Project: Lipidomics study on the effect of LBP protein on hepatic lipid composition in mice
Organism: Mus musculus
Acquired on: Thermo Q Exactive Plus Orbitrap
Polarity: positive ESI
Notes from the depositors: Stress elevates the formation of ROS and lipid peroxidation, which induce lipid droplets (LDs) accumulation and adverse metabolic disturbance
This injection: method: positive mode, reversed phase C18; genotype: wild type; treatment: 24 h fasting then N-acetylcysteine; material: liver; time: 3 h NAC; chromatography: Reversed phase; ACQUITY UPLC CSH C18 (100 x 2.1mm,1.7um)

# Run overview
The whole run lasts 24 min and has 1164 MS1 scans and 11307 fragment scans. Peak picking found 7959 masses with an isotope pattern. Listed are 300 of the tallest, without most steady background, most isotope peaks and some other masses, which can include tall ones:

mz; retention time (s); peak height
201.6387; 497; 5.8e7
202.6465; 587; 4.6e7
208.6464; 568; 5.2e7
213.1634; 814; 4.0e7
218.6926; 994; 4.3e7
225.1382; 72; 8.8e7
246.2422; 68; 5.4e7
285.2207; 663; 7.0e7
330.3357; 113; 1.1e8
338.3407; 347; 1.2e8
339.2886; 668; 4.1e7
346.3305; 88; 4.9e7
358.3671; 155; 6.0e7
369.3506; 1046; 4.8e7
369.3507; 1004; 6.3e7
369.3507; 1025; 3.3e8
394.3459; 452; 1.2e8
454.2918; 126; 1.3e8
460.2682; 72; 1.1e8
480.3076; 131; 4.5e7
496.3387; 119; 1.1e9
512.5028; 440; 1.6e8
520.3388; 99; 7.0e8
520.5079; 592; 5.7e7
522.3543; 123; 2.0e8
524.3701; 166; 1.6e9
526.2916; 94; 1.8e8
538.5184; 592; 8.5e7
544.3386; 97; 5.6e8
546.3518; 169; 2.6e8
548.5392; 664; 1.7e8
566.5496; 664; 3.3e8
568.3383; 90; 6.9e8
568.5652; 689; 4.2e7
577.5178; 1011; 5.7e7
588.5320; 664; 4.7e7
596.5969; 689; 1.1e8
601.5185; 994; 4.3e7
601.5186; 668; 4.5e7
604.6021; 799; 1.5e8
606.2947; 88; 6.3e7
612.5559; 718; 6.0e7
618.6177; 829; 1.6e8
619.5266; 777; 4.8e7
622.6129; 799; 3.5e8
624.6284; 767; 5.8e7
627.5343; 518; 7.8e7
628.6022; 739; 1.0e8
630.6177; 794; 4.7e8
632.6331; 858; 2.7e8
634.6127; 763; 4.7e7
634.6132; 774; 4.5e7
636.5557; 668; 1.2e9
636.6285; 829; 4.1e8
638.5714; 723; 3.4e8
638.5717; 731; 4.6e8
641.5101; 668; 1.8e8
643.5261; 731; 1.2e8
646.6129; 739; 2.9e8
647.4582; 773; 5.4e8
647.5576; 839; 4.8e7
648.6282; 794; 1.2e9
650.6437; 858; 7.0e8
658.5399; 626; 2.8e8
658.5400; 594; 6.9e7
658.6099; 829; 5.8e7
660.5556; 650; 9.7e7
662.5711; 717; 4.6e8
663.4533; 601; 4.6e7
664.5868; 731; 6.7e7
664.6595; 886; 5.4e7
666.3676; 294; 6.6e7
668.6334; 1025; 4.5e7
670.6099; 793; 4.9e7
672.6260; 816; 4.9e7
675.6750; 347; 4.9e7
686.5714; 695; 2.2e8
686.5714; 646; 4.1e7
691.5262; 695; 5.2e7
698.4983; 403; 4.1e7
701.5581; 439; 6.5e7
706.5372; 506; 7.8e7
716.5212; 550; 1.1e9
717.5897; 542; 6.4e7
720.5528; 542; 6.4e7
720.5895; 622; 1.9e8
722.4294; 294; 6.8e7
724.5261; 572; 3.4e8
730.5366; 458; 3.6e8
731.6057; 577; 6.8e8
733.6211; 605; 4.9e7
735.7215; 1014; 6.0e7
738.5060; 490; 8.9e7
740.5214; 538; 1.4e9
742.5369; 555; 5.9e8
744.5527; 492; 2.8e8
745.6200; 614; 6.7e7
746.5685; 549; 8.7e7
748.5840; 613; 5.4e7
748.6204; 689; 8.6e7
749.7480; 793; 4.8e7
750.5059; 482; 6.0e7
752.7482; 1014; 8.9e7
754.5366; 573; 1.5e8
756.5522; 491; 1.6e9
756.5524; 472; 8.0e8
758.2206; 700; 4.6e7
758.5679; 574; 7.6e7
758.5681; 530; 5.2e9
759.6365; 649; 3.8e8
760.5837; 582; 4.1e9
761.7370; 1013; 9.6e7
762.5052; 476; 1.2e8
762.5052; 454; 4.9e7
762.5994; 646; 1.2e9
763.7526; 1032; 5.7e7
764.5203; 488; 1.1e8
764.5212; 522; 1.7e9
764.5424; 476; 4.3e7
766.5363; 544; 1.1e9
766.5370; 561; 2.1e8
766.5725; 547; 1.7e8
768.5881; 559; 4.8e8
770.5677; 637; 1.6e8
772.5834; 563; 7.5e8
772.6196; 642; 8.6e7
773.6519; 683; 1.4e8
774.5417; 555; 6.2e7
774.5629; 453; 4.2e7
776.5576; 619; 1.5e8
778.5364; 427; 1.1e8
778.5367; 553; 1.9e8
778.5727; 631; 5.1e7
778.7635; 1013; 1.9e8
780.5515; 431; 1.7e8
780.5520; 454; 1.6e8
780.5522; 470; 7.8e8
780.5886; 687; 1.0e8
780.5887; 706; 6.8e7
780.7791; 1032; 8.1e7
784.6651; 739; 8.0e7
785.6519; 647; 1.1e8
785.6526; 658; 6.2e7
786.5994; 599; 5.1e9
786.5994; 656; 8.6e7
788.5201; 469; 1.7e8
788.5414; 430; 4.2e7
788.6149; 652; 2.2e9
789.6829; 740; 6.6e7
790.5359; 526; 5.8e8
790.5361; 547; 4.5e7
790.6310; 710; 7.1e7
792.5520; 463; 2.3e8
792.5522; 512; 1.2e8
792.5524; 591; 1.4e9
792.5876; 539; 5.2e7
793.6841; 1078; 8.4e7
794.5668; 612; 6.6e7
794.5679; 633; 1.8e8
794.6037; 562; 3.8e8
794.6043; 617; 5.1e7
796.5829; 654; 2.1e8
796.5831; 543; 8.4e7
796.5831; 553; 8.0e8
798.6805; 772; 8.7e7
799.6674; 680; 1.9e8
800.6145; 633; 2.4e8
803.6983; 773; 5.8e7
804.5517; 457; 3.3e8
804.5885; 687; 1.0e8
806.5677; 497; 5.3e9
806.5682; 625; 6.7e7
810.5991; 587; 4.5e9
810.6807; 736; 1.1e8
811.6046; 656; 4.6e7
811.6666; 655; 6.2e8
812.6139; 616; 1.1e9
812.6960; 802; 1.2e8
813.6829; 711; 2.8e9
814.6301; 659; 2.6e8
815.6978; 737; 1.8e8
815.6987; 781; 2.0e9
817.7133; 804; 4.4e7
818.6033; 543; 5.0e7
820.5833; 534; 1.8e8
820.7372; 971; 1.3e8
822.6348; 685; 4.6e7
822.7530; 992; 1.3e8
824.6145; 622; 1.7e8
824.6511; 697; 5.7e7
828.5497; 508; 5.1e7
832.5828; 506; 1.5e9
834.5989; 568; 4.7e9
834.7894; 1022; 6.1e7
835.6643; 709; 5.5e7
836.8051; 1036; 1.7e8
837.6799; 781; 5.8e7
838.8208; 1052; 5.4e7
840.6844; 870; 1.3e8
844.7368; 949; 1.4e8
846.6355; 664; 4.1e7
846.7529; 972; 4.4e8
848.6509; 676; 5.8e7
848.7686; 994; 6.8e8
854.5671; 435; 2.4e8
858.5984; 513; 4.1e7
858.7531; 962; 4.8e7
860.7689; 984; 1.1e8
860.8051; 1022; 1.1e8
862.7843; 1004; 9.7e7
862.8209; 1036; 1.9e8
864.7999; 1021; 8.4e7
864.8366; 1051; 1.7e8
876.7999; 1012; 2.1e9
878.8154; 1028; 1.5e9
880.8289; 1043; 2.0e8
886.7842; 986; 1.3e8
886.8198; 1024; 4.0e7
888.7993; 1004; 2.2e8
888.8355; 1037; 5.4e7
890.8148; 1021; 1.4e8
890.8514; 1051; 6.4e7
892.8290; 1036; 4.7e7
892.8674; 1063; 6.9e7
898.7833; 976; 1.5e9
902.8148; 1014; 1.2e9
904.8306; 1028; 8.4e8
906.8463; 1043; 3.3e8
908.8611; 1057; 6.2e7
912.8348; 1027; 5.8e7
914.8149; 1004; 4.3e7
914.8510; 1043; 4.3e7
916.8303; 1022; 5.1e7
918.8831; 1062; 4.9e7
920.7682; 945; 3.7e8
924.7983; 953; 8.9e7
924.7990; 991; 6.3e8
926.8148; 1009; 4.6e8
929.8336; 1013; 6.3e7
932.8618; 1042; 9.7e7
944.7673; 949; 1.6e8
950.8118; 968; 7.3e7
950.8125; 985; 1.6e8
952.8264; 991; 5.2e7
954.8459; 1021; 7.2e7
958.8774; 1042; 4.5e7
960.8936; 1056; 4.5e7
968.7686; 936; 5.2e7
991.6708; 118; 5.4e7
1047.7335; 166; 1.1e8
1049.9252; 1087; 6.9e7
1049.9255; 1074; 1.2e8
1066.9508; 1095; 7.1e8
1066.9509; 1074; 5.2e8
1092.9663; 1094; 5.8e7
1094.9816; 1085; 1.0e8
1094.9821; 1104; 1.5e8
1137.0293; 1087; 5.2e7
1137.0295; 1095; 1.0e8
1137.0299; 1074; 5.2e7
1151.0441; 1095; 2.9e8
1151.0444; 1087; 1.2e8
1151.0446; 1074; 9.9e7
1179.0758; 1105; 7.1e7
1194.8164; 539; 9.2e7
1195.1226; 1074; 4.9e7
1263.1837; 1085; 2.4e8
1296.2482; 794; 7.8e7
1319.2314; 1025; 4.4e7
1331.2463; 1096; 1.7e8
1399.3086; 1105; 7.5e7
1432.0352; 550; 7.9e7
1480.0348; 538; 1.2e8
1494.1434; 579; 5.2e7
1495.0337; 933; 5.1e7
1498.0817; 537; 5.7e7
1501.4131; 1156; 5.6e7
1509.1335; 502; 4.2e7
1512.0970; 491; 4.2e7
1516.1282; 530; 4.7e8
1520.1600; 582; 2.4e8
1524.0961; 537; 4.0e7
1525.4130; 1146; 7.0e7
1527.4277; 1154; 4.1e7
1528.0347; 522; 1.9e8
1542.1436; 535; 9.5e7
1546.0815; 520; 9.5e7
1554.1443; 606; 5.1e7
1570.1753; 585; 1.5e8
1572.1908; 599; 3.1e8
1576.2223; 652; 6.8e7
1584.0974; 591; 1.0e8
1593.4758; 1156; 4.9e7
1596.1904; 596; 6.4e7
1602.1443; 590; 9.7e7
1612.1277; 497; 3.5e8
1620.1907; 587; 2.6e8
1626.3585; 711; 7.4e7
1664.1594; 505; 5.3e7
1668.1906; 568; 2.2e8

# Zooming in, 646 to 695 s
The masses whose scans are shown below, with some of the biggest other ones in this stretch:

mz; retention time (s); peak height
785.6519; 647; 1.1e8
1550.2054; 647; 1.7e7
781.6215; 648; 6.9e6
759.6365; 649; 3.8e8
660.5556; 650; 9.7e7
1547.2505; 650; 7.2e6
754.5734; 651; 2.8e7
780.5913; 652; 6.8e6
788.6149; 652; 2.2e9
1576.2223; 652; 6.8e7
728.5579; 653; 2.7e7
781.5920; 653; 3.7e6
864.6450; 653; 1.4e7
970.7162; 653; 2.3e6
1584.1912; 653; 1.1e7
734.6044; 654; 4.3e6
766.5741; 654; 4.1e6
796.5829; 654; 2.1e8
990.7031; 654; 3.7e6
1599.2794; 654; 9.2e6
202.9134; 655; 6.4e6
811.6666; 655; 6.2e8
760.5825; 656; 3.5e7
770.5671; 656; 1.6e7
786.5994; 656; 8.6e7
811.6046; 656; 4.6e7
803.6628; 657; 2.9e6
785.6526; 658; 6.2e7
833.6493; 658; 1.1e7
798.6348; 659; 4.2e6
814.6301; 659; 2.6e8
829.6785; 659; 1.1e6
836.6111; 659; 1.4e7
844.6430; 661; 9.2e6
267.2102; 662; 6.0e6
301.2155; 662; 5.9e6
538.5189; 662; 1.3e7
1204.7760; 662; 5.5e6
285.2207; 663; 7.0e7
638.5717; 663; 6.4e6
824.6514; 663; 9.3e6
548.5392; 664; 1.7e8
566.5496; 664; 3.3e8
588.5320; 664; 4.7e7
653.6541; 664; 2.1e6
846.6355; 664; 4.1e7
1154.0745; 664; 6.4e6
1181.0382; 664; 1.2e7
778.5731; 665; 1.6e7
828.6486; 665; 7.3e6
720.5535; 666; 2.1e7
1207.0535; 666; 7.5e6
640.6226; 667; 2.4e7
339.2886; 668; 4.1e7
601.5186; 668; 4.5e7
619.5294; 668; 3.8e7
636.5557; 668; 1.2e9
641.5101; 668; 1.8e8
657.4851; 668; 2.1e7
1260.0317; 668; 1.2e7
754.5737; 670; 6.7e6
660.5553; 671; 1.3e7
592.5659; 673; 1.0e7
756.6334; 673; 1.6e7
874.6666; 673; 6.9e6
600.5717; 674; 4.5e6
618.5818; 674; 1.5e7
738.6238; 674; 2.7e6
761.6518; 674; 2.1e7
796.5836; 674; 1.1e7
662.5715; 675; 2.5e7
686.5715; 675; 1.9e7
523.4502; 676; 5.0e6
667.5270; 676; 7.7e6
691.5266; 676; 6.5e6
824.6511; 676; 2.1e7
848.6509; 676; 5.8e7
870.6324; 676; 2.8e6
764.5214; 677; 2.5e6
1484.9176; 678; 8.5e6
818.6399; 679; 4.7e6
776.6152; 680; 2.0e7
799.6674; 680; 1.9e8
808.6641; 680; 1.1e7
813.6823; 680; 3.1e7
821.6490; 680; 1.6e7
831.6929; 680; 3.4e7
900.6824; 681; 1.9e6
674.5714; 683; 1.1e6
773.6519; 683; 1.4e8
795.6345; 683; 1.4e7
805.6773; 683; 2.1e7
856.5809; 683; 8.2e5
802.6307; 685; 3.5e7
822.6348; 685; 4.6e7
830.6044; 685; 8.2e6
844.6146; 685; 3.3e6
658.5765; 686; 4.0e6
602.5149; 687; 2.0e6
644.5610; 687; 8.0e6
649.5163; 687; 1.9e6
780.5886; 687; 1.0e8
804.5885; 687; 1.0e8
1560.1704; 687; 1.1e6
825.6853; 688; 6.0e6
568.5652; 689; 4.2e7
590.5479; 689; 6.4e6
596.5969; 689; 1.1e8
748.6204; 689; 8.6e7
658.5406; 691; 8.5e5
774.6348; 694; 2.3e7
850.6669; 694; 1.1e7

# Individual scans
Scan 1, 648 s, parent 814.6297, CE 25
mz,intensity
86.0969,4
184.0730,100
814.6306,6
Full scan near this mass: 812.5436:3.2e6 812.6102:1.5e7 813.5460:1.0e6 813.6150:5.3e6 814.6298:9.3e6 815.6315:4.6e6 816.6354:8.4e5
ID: PC 38:2, C46H88NO8P, [M+H]+; phosphatidylcholine by its class-specific fragments.
Peak assignments: 184.0730 = C5H15NO4P+; 814.6306 = C46H89NO8P+ (precursor)

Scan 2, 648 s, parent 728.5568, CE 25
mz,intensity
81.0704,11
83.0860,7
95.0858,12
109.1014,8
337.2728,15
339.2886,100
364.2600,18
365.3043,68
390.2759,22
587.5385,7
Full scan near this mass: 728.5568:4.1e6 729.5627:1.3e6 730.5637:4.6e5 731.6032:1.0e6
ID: Likely formula C41H78NO7P ([M+H]+, ion C41H79NO7P+). (p = 0.97). Likely class: Glycerophospholipids.
Peak assignments: 81.0704 = C6H9+; 83.0860 = C6H11+; 95.0858 = C7H11+; 109.1014 = C8H13+; 337.2728 = C21H37O3+; 339.2886 = C21H39O3+; 364.2600 = C22H36O4+•; 365.3043 = C23H41O3+; 390.2759 = C20H41NO4P+; 587.5385 = C39H71O3+

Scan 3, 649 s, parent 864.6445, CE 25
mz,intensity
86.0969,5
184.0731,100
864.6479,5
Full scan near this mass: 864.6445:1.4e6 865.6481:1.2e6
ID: Likely formula C50H90NO8P ([M+H]+, ion C50H91NO8P+). (p = 1.00). Likely class: Glycerophospholipids.
Peak assignments: 86.0969 = C5H12N+; 184.0731 = C5H15NO4P+; 864.6479 = C50H91NO8P+ (precursor)

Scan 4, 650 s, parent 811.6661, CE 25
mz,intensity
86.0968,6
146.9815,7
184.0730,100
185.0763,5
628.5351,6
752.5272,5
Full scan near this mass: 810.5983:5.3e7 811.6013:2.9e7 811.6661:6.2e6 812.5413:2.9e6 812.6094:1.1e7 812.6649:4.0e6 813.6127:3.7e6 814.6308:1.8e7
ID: Lipid SM 42:3;O2 (C47H91N2O6P, [M+H]+); chains and positions are not fixed. (p = 0.99).
Peak assignments: 86.0968 = C5H12N+; 184.0730 = C5H15NO4P+

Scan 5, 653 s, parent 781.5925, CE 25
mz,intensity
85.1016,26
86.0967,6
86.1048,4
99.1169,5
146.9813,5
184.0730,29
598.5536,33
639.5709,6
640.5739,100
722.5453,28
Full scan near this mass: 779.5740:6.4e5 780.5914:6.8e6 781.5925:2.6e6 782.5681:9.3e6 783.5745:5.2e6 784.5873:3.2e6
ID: Ion formula probably C45H83NO7P+. The selected precursor is its M+1 isotope peak. (p = 0.81)

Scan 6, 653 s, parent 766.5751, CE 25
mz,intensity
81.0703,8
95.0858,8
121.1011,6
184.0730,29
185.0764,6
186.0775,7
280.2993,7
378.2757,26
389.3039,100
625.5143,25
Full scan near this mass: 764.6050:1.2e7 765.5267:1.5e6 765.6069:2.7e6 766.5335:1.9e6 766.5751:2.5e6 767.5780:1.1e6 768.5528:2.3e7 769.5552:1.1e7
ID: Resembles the [M+H]+ spectrum of PE O-40:5 (m/z 780.5902); the precursor differs by -CH2. That gives C44H80NO7P ([M+H]+). The link is tentative.
Peak assignments: 81.0703 = C6H9+; 95.0858 = C7H11+; 121.1011 = C9H13+; 184.0730 = C5H15NO4P+; 280.2993 = C19H38N+; 378.2757 = C23H38O4+•; 389.3039 = C25H41O3+

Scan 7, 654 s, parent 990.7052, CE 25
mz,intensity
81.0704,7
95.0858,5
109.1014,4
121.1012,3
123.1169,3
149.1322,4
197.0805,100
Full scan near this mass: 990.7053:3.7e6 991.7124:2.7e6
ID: Ion formula probably C60H96NO10+. (p = 0.66).
Peak assignments: 81.0704 = C6H9+; 95.0858 = C7H11+; 109.1014 = C8H13+; 197.0805 = C10H13O4+
Possible structures for C60H92O10 [M+NH4]+ (probability): 0.14 COc1c(O)c(C)c(CC=C(C)CCC=C(C)CCC=C(C)CCC=C(C)CCC=C(C)CCC=C(C)CCC=C(C)CCC=C(C)CCC=C(C)C)c(OC2OC(C(=O)O)C(O)C(O)C2O)c1OC (in silico); 0.03 COc1c(O)c(CC=C(C)CCC=C(C)CCC=C(C)CCC=C(C)CCC=C(C)CCC=C(C)CCC=C(C)CCC=C(C)CCC=C(C)C)c(C)c(OC2OC(C(=O)O)C(O)C(O)C2O)c1OC (in silico); 0.83 other

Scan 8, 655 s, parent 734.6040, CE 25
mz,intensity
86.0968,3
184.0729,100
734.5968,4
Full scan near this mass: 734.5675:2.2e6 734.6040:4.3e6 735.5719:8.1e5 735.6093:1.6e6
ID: Likely formula C41H84NO7P ([M+H]+, ion C41H85NO7P+). (p = 0.99). Likely class: Glycerophospholipids.
Peak assignments: 184.0729 = C5H15NO4P+

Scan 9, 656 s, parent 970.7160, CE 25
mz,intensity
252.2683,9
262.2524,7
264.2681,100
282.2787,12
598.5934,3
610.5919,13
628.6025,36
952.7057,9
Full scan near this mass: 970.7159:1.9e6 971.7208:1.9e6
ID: Likely formula C54H99NO13 ([M+H]+, ion C54H100NO13+). (p = 0.95). Likely class: Sphingolipids.
Peak assignments: 252.2683 = C17H34N+; 262.2524 = C18H32N+; 264.2681 = C18H34N+; 282.2787 = C18H36NO+; 610.5919 = C42H76NO+; 628.6025 = C42H78NO2+; 952.7057 = C54H98NO12+ (loss of H2O)

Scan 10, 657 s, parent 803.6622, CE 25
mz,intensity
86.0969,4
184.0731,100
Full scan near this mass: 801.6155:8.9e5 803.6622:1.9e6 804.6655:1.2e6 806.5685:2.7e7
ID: Ion formula probably C45H92N2O7P+. (p = 0.90). Likely class: Glycerophospholipids.
Peak assignments: 184.0731 = C5H15NO4P+

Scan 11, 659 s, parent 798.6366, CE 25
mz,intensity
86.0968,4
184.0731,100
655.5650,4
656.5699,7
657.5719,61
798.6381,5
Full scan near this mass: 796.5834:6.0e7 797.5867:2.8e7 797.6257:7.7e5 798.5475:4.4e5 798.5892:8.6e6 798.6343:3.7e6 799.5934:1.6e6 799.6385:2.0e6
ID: Likely formula C46H88NO7P ([M+H]+, ion C46H89NO7P+). (p = 0.95). Likely class: Glycerophospholipids.
Peak assignments: 184.0731 = C5H15NO4P+; 655.5650 = C43H75O4+; 798.6381 = C46H89NO7P+ (precursor)

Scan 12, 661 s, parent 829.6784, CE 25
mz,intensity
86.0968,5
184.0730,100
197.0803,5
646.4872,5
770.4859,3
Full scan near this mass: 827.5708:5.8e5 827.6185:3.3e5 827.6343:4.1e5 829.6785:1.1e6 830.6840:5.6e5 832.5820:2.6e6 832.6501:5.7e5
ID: Ion formula probably C47H94N2O7P+. (p = 0.60).
Peak assignments: 86.0968 = C5H12N+; 184.0730 = C5H15NO4P+; 197.0803 = C10H13O4+

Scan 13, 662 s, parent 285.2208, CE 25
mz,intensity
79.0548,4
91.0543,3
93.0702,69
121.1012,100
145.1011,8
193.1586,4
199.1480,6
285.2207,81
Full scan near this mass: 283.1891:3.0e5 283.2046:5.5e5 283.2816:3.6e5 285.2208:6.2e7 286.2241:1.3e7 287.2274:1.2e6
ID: Composition C20H29O+; not identified further. (p = 0.99). Likely class: Prenol lipids.
Peak assignments: 79.0548 = C6H7+; 93.0702 = C7H9+; 121.1012 = C9H13+; 145.1011 = C11H13+; 199.1480 = C15H19+ (loss of C5H10O); 285.2207 = C20H29O+ (precursor)

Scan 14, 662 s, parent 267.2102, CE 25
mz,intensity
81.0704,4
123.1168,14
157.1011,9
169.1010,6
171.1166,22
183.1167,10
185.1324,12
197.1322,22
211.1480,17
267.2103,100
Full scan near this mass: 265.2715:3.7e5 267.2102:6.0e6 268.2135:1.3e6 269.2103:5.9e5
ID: Composition C20H27+; not identified further. (p = 1.00).
Peak assignments: 81.0704 = C6H9+; 123.1168 = C9H15+; 157.1011 = C12H13+; 169.1010 = C13H13+ (loss of C7H14); 171.1166 = C13H15+ (loss of C7H12); 183.1167 = C14H15+ (loss of C6H12); 185.1324 = C14H17+ (loss of C6H10); 197.1322 = C15H17+ (loss of C5H10); 211.1480 = C16H19+ (loss of C4H8); 267.2103 = C20H27+ (precursor)

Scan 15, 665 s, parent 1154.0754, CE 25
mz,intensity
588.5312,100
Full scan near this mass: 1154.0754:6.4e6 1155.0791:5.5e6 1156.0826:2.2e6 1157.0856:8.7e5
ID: Ion formula probably C72H142N2NaO6+. Another ion of the same compound would help confirm this. Much of the strong signal is not assigned to this ion.

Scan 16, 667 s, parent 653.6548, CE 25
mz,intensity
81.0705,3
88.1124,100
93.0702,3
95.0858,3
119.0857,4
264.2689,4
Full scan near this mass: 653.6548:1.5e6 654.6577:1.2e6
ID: Formula candidates: C41H85N2O3+ 0.71. The first would be C41H84N2O3 as [M+H]+. Under C41H85N2O3+: peaks explained: 119.0857 C9H11+, 88.1124 C5H14N+.

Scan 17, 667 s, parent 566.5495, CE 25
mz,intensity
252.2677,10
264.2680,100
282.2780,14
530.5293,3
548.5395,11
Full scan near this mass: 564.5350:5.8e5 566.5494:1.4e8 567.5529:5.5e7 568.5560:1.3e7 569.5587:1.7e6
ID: Fragments are those of a ceramide. Mass fits Cer 18:1;O2/18:0, C36H71NO3, as [M+H]+. Double-bond positions are not determined.
Peak assignments: 264.2680 = C18H34N+; 548.5395 = C36H70NO2+ (loss of H2O)

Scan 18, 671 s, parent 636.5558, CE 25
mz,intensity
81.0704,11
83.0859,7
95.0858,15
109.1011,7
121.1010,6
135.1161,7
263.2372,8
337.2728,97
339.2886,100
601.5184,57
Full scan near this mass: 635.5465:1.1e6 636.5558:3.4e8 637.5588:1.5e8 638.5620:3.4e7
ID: Level 3: DG 18:1_18:2 | C39H70O5 | [M+NH4]+.
Peak assignments: 81.0704 = C6H9+; 83.0859 = C6H11+; 95.0858 = C7H11+; 109.1011 = C8H13+; 121.1010 = C9H13+; 263.2372 = C18H31O+; 337.2728 = C21H37O3+; 339.2886 = C21H39O3+; 601.5184 = C39H69O4+ (loss of H2O + NH3)

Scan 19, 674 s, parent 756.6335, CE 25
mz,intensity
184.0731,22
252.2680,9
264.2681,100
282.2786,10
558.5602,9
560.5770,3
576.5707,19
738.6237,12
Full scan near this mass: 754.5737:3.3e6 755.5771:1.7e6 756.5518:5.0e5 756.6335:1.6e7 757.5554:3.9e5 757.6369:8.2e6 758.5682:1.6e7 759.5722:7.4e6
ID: Fragments are those of a hexosylceramide. Mass fits HexCer 18:1;O2/20:0, C44H85NO8, as [M+H]+.
Peak assignments: 252.2680 = C17H34N+; 264.2681 = C18H34N+; 282.2786 = C18H36NO+; 558.5602 = C38H72NO+; 576.5707 = C38H74NO2+; 738.6237 = C44H84NO7+ (loss of H2O)

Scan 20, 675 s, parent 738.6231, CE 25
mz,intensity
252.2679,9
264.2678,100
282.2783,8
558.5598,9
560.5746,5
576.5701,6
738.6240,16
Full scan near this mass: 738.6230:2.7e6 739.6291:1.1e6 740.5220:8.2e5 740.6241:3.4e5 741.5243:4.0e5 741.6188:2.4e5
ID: Comes out with scan 19, and the two masses fit one molecule, C44H85NO8, as [M+H]+ there and [M+H-H2O]+ here. So this ion is probably C44H84NO7+.

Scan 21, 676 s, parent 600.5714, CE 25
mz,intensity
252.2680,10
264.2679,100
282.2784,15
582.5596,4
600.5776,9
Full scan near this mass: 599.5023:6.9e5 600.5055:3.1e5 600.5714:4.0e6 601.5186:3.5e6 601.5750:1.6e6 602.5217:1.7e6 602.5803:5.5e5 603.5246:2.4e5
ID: ceramide; Cer 18:1;O2/22:2; C40H75NO3; [M+H-H2O]+.
Peak assignments: 252.2680 = C17H34N+; 264.2679 = C18H34N+; 282.2784 = C18H36NO+; 600.5776 = C40H74NO2+ (precursor)

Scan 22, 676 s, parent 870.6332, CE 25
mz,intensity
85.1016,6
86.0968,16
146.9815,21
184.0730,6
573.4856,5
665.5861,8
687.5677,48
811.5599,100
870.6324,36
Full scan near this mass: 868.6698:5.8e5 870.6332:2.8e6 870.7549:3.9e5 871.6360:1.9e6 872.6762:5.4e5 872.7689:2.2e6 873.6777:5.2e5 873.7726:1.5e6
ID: Probably PC O-42:6, C50H90NO7P, as [M+Na]+. Another ion of the same compound would help confirm this. (p = 0.77).
Peak assignments: 85.1016 = C6H13+; 86.0968 = C5H12N+; 146.9815 = C2H5NaO4P+; 573.4856 = C35H66NaO4+; 811.5599 = C47H81NaO7P+ (loss of C3H9N); 870.6324 = C50H90NNaO7P+ (precursor)

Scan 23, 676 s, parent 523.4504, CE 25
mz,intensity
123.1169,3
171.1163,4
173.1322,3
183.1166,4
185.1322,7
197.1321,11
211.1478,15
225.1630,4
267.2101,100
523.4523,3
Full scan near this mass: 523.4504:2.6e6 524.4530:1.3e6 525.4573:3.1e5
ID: Composition C36H59O2+; not identified further. (p = 0.96).
Peak assignments: 171.1163 = C13H15+; 185.1322 = C14H17+; 197.1321 = C15H17+; 211.1478 = C16H19+; 267.2101 = C20H27+; 523.4523 = C36H59O2+ (precursor)

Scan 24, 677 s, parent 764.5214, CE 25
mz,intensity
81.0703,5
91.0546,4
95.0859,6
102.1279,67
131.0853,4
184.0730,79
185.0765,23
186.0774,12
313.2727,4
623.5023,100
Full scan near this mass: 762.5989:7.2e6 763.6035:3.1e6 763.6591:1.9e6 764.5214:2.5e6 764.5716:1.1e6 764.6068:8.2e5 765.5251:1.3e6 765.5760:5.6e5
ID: Composition C43H75NO8P+; not identified further. (p = 0.99). Likely class: Glycerophospholipids.
Peak assignments: 81.0703 = C6H9+; 91.0546 = C7H7+; 95.0859 = C7H11+; 102.1279 = C6H16N+; 184.0730 = C5H15NO4P+

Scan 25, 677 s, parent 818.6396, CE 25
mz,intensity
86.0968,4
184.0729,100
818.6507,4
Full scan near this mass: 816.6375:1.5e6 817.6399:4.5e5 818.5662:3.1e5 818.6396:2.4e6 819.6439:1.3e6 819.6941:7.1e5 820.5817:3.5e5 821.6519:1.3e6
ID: Composition C47H90NNaO6P+; not identified further. Another ion of the same compound would help confirm this. (p = 0.98)

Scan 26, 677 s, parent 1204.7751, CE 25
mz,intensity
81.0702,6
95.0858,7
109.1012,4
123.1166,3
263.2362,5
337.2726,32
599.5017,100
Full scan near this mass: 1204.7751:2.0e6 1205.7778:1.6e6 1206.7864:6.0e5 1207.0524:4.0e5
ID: Ion formula probably C63H116NO16P2+. Another ion of the same compound would help confirm this. Much of the strong signal is not assigned to this ion.

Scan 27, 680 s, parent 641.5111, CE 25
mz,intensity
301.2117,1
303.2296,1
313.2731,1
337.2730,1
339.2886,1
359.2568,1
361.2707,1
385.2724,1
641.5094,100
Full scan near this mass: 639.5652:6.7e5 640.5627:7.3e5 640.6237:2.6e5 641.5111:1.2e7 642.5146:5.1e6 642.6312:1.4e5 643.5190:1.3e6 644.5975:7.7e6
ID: Appears at about the same time as scan 18, and together they fit one molecule, C39H70O5, as [M+NH4]+ there and [M+Na]+ here. So this ion is probably C39H70NaO5+.
Peak assignments: 303.2296 = C18H32NaO2+; 313.2731 = C19H37O3+; 359.2568 = C21H36NaO3+; 361.2707 = C21H38NaO3+; 385.2724 = C23H38NaO3+; 641.5094 = C39H70NaO5+ (precursor)

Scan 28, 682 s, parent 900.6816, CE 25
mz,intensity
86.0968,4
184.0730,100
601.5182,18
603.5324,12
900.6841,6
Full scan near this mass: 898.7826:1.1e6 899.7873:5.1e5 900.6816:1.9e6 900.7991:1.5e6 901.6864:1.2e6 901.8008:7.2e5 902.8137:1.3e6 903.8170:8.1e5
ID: Probably PC O-46:8, C54H94NO7P, as [M+H]+. (p = 0.81).
Peak assignments: 86.0968 = C5H12N+; 184.0730 = C5H15NO4P+; 601.5182 = C39H69O4+; 900.6841 = C54H95NO7P+ (precursor)

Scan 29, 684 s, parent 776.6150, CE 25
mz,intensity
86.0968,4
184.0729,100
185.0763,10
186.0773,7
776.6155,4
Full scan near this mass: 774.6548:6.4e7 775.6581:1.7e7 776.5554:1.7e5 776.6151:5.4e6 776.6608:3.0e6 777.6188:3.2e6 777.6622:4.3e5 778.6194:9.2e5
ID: phosphatidylcholine; PC 35:0; C43H86NO8P; [M+H]+.
Peak assignments: 184.0729 = C5H15NO4P+; 186.0773 = C8H12NO4+; 776.6155 = C43H87NO8P+ (precursor)

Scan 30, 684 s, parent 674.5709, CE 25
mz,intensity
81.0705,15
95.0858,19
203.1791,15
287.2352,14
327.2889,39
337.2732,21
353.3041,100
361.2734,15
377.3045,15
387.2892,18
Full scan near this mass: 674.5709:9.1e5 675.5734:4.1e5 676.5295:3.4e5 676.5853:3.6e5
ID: [M+NH4]+ of DG 39:5, C42H72O5 (rule-based lipid annotation).
Peak assignments: 81.0705 = C6H9+; 95.0858 = C7H11+; 203.1791 = C15H23+; 327.2889 = C20H39O3+; 337.2732 = C21H37O3+; 353.3041 = C22H41O3+; 361.2734 = C23H37O3+; 377.3045 = C24H41O3+; 387.2892 = C25H39O3+

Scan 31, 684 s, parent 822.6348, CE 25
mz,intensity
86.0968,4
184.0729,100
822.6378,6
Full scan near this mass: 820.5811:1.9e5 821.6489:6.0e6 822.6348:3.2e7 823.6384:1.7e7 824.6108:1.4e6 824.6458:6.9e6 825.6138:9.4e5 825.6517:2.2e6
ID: Lipid: PC O-40:5 (C48H88NO7P, [M+H]+).
Peak assignments: 86.0968 = C5H12N+; 184.0729 = C5H15NO4P+; 822.6378 = C48H89NO7P+ (precursor)

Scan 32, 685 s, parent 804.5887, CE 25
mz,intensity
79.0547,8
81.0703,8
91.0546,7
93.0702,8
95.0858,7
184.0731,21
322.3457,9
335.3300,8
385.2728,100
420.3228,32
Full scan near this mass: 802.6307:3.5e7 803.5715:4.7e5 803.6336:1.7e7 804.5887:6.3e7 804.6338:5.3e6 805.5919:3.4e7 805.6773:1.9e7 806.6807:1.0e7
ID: Tentative: PE O-42:7 (C47H82NO7P, [M+H]+). Compound class: ether phosphatidylethanolamine.
Peak assignments: 91.0546 = C7H7+; 93.0702 = C7H9+; 95.0858 = C7H11+; 184.0731 = C5H15NO4P+; 420.3228 = C22H47NO4P+

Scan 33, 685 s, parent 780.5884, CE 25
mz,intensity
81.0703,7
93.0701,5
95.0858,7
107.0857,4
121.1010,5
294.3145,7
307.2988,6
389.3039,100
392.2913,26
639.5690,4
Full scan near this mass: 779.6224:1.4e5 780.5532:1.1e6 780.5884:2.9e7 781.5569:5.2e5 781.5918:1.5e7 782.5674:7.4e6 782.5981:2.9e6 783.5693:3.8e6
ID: Composition C45H83NO7P+; not identified further. (p = 1.00). Likely class: Glycerophospholipids.
Peak assignments: 81.0703 = C6H9+; 93.0701 = C7H9+; 95.0858 = C7H11+; 121.1010 = C9H13+; 307.2988 = C21H39O+; 389.3039 = C25H41O3+; 392.2913 = C24H40O4+•

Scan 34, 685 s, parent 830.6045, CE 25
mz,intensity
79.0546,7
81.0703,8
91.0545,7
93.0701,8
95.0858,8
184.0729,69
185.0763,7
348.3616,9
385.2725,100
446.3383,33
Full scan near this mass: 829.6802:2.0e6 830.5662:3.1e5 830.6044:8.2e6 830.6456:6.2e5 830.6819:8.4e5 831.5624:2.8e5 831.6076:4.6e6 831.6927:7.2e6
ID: Composition C49H85NO7P+; not identified further. (p = 0.99). Likely class: Glycerophospholipids.
Peak assignments: 79.0546 = C6H7+; 81.0703 = C6H9+; 91.0545 = C7H7+; 93.0701 = C7H9+; 95.0858 = C7H11+; 184.0729 = C5H15NO4P+; 348.3616 = C24H46N+; 385.2725 = C18H42O6P+; 446.3383 = C24H49NO4P+

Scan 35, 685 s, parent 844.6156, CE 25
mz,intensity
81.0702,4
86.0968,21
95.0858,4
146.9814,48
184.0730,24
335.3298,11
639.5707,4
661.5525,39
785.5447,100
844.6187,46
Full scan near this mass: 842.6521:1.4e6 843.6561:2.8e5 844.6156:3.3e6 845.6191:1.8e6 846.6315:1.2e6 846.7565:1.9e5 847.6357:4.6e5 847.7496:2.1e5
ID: Comes out with scan 31, and together they fit one molecule, C48H88NO7P, as [M+H]+ there and [M+Na]+ here. A weak lead: PC O-40:5, C48H88NO7P, [M+Na]+. Another ion of the same compound would help confirm this. (p = 0.52).
Peak assignments: 81.0702 = C6H9+; 86.0968 = C5H12N+; 95.0858 = C7H11+; 146.9814 = C2H5NaO4P+; 335.3298 = C21H44NaO+; 785.5447 = C45H79NaO7P+ (loss of C3H9N); 844.6187 = C48H88NNaO7P+ (precursor)

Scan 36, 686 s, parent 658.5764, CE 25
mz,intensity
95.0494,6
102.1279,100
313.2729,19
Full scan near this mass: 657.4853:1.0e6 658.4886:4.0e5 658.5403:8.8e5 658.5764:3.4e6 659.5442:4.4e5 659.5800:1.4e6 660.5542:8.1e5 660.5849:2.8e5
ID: The ion is best explained as C42H76NO4+.
Peak assignments: 95.0494 = C6H7O+; 313.2729 = C19H37O3+

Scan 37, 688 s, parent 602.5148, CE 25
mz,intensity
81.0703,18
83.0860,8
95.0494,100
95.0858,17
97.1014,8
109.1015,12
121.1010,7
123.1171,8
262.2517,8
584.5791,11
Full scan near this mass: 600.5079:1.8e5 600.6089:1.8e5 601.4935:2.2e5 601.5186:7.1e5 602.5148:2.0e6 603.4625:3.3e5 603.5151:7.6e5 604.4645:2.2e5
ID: Formula candidates: C38H68NO4+ 0.58. The first would be C38H64O4 as [M+NH4]+. Under C38H68NO4+: fragment formulas: 123.1171 C9H15+, 121.1010 C9H13+, 109.1015 C8H13+, 97.1014 C7H13+, 95.0858 C7H11+, 95.0494 C6H7O+, 83.0860 C6H11+, 81.0703 C6H9+.

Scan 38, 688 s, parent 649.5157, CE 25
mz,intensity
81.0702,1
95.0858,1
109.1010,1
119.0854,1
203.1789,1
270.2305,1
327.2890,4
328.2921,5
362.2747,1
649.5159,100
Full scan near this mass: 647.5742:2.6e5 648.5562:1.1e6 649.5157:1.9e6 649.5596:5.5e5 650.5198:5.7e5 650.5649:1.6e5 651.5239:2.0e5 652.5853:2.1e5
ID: Small ions: 119.0854 C9H11+, 109.1010 C8H13+, 95.0858 C7H11+, 81.0702 C6H9+.

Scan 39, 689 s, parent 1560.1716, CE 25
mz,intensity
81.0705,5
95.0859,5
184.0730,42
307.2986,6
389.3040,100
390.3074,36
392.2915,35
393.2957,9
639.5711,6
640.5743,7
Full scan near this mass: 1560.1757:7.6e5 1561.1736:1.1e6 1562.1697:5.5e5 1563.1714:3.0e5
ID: Probably PE O-40:5, C45H82NO7P, as [2M+H]+. Another ion of the same compound would help confirm this. (p = 0.82).
Peak assignments: 81.0705 = C6H9+; 95.0859 = C7H11+; 184.0730 = C5H15NO4P+; 389.3040 = C25H41O3+; 392.2915 = C20H43NO4P+

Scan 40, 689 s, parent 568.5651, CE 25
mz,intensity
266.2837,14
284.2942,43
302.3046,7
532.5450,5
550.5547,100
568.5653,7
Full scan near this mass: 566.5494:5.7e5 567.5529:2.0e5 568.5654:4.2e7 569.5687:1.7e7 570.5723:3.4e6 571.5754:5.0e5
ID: Cer 36:0;O2, C36H73NO3, [M+H]+ (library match). Only the total of carbons and double bonds is known. Belongs to ceramide.
Peak assignments: 266.2837 = C18H36N+; 284.2942 = C18H38NO+; 302.3046 = C18H40NO2+; 532.5450 = C36H70NO+ (loss of 2 H2O); 550.5547 = C36H72NO2+ (loss of H2O); 568.5653 = C36H74NO3+ (precursor)

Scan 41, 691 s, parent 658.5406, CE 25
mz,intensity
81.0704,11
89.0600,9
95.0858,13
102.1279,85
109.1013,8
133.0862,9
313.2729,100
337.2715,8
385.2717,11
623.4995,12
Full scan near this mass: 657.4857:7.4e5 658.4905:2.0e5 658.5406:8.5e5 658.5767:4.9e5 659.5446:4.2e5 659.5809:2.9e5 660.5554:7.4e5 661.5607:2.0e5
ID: Composition C41H72NO5+; not identified further. (p = 0.99). Likely class: Glycerolipids.
Peak assignments: 81.0704 = C6H9+; 95.0858 = C7H11+; 109.1013 = C8H13+; 313.2729 = C19H37O3+

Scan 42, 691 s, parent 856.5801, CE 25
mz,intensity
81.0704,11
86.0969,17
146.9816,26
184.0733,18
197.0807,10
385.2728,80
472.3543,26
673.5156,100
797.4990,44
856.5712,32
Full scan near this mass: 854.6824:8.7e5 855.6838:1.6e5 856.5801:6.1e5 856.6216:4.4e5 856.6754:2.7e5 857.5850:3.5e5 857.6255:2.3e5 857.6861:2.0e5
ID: Probably PC 40:6, C48H84NO8P, as [M+Na]+. Another ion of the same compound would help confirm this. (p = 0.71) The spectrum may be mixed.
Peak assignments: 81.0704 = C6H9+; 86.0969 = C5H12N+; 146.9816 = C2H5NaO4P+; 197.0807 = C10H13O4+

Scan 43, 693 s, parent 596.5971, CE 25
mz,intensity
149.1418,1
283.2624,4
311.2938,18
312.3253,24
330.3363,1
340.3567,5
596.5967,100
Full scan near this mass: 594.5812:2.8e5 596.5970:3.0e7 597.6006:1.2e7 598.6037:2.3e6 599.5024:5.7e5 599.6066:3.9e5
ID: Composition C38H78NO3+; not identified further. (p = 1.00). Likely class: Fatty Acyls.
Peak assignments: 283.2624 = C18H35O2+; 311.2938 = C20H39O2+; 312.3253 = C20H42NO+; 340.3567 = C22H46NO+; 596.5967 = C38H78NO3+ (precursor)

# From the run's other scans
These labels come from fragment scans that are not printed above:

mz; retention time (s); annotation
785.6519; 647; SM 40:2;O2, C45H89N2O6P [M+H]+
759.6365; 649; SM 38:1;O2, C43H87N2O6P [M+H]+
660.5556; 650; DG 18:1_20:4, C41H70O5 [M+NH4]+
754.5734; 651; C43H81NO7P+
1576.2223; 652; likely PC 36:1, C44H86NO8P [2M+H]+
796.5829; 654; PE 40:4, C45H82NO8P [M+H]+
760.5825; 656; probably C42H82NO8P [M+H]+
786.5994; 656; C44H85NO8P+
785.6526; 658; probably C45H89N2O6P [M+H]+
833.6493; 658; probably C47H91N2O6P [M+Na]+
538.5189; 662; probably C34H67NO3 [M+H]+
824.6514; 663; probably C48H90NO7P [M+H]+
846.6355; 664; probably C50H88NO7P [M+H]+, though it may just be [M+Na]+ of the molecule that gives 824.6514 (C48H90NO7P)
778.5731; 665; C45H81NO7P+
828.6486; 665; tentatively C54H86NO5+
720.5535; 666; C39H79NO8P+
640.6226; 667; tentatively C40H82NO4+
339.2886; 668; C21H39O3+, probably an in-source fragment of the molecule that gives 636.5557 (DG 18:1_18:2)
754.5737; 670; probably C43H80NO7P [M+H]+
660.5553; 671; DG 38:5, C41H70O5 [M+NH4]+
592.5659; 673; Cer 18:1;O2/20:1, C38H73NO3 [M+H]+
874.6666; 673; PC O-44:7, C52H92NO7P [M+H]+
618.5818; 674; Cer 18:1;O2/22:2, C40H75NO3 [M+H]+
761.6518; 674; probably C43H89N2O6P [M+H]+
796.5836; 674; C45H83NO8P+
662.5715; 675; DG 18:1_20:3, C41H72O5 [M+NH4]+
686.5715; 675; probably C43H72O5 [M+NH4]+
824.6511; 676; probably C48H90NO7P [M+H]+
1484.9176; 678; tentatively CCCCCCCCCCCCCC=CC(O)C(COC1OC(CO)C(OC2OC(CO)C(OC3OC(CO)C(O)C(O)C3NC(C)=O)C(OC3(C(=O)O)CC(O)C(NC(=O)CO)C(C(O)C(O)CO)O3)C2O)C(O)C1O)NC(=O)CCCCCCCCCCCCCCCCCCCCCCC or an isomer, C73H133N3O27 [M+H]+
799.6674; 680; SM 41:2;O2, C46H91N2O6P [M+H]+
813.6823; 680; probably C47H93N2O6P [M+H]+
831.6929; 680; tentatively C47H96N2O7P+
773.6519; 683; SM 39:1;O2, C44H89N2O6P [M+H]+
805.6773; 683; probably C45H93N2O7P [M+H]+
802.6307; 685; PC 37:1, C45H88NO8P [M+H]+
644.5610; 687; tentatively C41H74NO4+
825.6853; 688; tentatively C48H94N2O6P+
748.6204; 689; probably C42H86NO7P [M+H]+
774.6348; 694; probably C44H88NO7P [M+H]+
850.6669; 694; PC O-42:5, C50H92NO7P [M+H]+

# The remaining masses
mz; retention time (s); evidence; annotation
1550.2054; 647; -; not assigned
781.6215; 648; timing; probably [M+Na]+ of the molecule that gives 759.6365 (SM 38:1;O2)
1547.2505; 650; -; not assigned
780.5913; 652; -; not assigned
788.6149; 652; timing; probably [M+H]+ of the molecule that gives 1576.2223 (likely PC 36:1)
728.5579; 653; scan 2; probably C41H78NO7P [M+H]+
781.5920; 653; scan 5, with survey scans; probably an isotope peak of 780.5913
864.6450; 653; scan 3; probably C50H90NO8P [M+H]+
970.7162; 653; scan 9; probably C54H99NO13 [M+H]+
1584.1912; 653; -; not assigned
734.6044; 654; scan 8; probably C41H84NO7P [M+H]+
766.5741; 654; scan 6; probably C44H80NO7P [M+H]+
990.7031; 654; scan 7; tentatively C60H96NO10+
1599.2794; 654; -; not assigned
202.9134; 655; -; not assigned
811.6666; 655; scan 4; SM 42:3;O2, C47H91N2O6P [M+H]+
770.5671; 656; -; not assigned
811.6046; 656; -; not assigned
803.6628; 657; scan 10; tentatively C45H92N2O7P+
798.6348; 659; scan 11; probably C46H88NO7P [M+H]+
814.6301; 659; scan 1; PC 38:2, C46H88NO8P [M+H]+
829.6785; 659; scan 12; tentatively C47H94N2O7P+
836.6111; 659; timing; probably [M+Na]+ of the molecule that gives 814.6301 (PC 38:2)
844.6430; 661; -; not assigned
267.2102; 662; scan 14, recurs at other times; C20H27+ (perhaps background, or a peak's tail)
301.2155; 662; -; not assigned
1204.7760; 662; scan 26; tentatively C63H116NO16P2+ (the spectrum may be mixed)
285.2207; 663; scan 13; C20H29O+
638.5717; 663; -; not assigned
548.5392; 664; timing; probably [M+H-H2O]+ of the molecule that gives 566.5496 (Cer 18:1;O2/18:0)
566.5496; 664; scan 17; Cer 18:1;O2/18:0, C36H71NO3 [M+H]+
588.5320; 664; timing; probably [M+Na]+ of the molecule that gives 566.5496 (Cer 18:1;O2/18:0)
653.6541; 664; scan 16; not assigned
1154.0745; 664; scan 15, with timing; probably [2M+Na]+ of the molecule that gives 566.5496 (Cer 18:1;O2/18:0)
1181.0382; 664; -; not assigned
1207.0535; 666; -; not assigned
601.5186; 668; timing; probably [M+H-H2O]+ of the molecule that gives 636.5557 (DG 18:1_18:2)
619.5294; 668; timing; probably [M+H]+ of the molecule that gives 636.5557 (DG 18:1_18:2)
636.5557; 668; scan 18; DG 18:1_18:2, C39H70O5 [M+NH4]+
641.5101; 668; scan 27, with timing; probably [M+Na]+ of the molecule that gives 636.5557 (DG 18:1_18:2)
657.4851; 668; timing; probably [M+K]+ of the molecule that gives 636.5557 (DG 18:1_18:2)
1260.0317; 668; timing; probably [2M+Na]+ of the molecule that gives 636.5557 (DG 18:1_18:2)
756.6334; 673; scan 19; HexCer 18:1;O2/20:0, C44H85NO8 [M+H]+
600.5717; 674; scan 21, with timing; probably [M+H-H2O]+ of the molecule that gives 618.5818 (Cer 18:1;O2/22:2)
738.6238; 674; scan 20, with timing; probably [M+H-H2O]+ of the molecule that gives 756.6334 (HexCer 18:1;O2/20:0)
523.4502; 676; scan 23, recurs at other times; C36H59O2+ (perhaps background, or a peak's tail)
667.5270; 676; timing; probably [M+Na]+ of the molecule that gives 662.5715 (DG 18:1_20:3)
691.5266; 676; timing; probably [M+Na]+ of the molecule that gives 686.5715 (C43H72O5)
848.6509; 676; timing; probably [M+H]+ of the molecule that gives 870.6324 (likely PC O-42:6)
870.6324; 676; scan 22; likely PC O-42:6, C50H90NO7P [M+Na]+
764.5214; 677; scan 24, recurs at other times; C43H75NO8P+ (perhaps background, or a peak's tail)
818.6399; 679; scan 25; probably C47H90NNaO6P+
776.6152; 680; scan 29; PC 35:0, C43H86NO8P [M+H]+
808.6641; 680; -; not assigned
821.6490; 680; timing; probably [M+Na]+ of the molecule that gives 799.6674 (SM 41:2;O2)
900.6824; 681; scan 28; likely PC O-46:8, C54H94NO7P [M+H]+
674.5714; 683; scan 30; DG 39:5, C42H72O5 [M+NH4]+
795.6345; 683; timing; probably [M+Na]+ of the molecule that gives 773.6519 (SM 39:1;O2)
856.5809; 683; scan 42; likely PC 40:6, C48H84NO8P [M+Na]+ (the spectrum may be mixed)
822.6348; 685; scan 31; PC O-40:5, C48H88NO7P [M+H]+
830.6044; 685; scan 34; C49H85NO7P+
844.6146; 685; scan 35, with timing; probably [M+Na]+ of the molecule that gives 822.6348 (PC O-40:5)
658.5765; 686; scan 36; C42H76NO4+
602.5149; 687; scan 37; not assigned
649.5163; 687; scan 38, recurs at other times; not assigned (perhaps background, or a peak's tail)
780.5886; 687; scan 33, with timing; probably [M+H]+ of the molecule that gives 1560.1704 (likely PE O-40:5)
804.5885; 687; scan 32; tentatively PE O-42:7 or an isomer, C47H82NO7P [M+H]+
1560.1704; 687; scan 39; likely PE O-40:5, C45H82NO7P [2M+H]+
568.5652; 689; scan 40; putatively Cer 36:0;O2, C36H73NO3 [M+H]+
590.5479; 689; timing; probably [M+Na]+ of the molecule that gives 568.5652 (putatively Cer 36:0;O2)
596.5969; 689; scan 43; C38H78NO3+
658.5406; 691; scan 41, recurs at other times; C41H72NO5+ (perhaps background, or a peak's tail)

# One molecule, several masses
- At 649 s, 2 masses probably come from one molecule, SM 38:1;O2 (C43H87N2O6P): 759.6365 [M+H]+ and 781.6215 [M+Na]+.
- At 652 s, 2 masses probably come from one molecule, likely PC 36:1 (C44H86NO8P): 1576.2223 [2M+H]+ and 788.6149 [M+H]+.
- At 659 s, 2 masses probably come from one molecule, PC 38:2 (C46H88NO8P): 814.6301 [M+H]+ and 836.6111 [M+Na]+.
- At 664 s, 4 masses probably come from one molecule, Cer 18:1;O2/18:0 (C36H71NO3): 566.5496 [M+H]+, 588.5320 [M+Na]+, 548.5392 [M+H-H2O]+ and 1154.0745 [2M+Na]+.
- At 668 s, 7 masses probably come from one molecule, DG 18:1_18:2 (C39H70O5): 636.5557 [M+NH4]+, 619.5294 [M+H]+, 641.5101 [M+Na]+, 657.4851 [M+K]+, 601.5186 [M+H-H2O]+, 1260.0317 [2M+Na]+ and 339.2886 fragment.
- At 673 s, 2 masses probably come from one molecule, HexCer 18:1;O2/20:0 (C44H85NO8): 756.6334 [M+H]+ and 738.6238 [M+H-H2O]+.
- At 674 s, 2 masses probably come from one molecule, Cer 18:1;O2/22:2 (C40H75NO3): 618.5818 [M+H]+ and 600.5717 [M+H-H2O]+.
- At 675 s, 2 masses probably come from one molecule, DG 18:1_20:3 (C41H72O5): 662.5715 [M+NH4]+ and 667.5270 [M+Na]+.
- At 675 s, 2 masses probably come from one molecule, C43H72O5: 686.5715 [M+NH4]+ and 691.5266 [M+Na]+.
- At 676 s, 2 masses probably come from one molecule, likely PC O-42:6 (C50H90NO7P): 870.6324 [M+Na]+ and 848.6509 [M+H]+.
- At 680 s, 2 masses probably come from one molecule, SM 41:2;O2 (C46H91N2O6P): 799.6674 [M+H]+ and 821.6490 [M+Na]+.
- At 683 s, 2 masses probably come from one molecule, SM 39:1;O2 (C44H89N2O6P): 773.6519 [M+H]+ and 795.6345 [M+Na]+.
- At 685 s, 2 masses probably come from one molecule, PC O-40:5 (C48H88NO7P): 822.6348 [M+H]+ and 844.6146 [M+Na]+.
- At 687 s, 2 masses probably come from one molecule, likely PE O-40:5 (C45H82NO7P): 1560.1704 [2M+H]+ and 780.5886 [M+H]+.
- At 689 s, 2 masses probably come from one molecule, putatively Cer 36:0;O2 (C36H73NO3): 568.5652 [M+H]+ and 590.5479 [M+Na]+.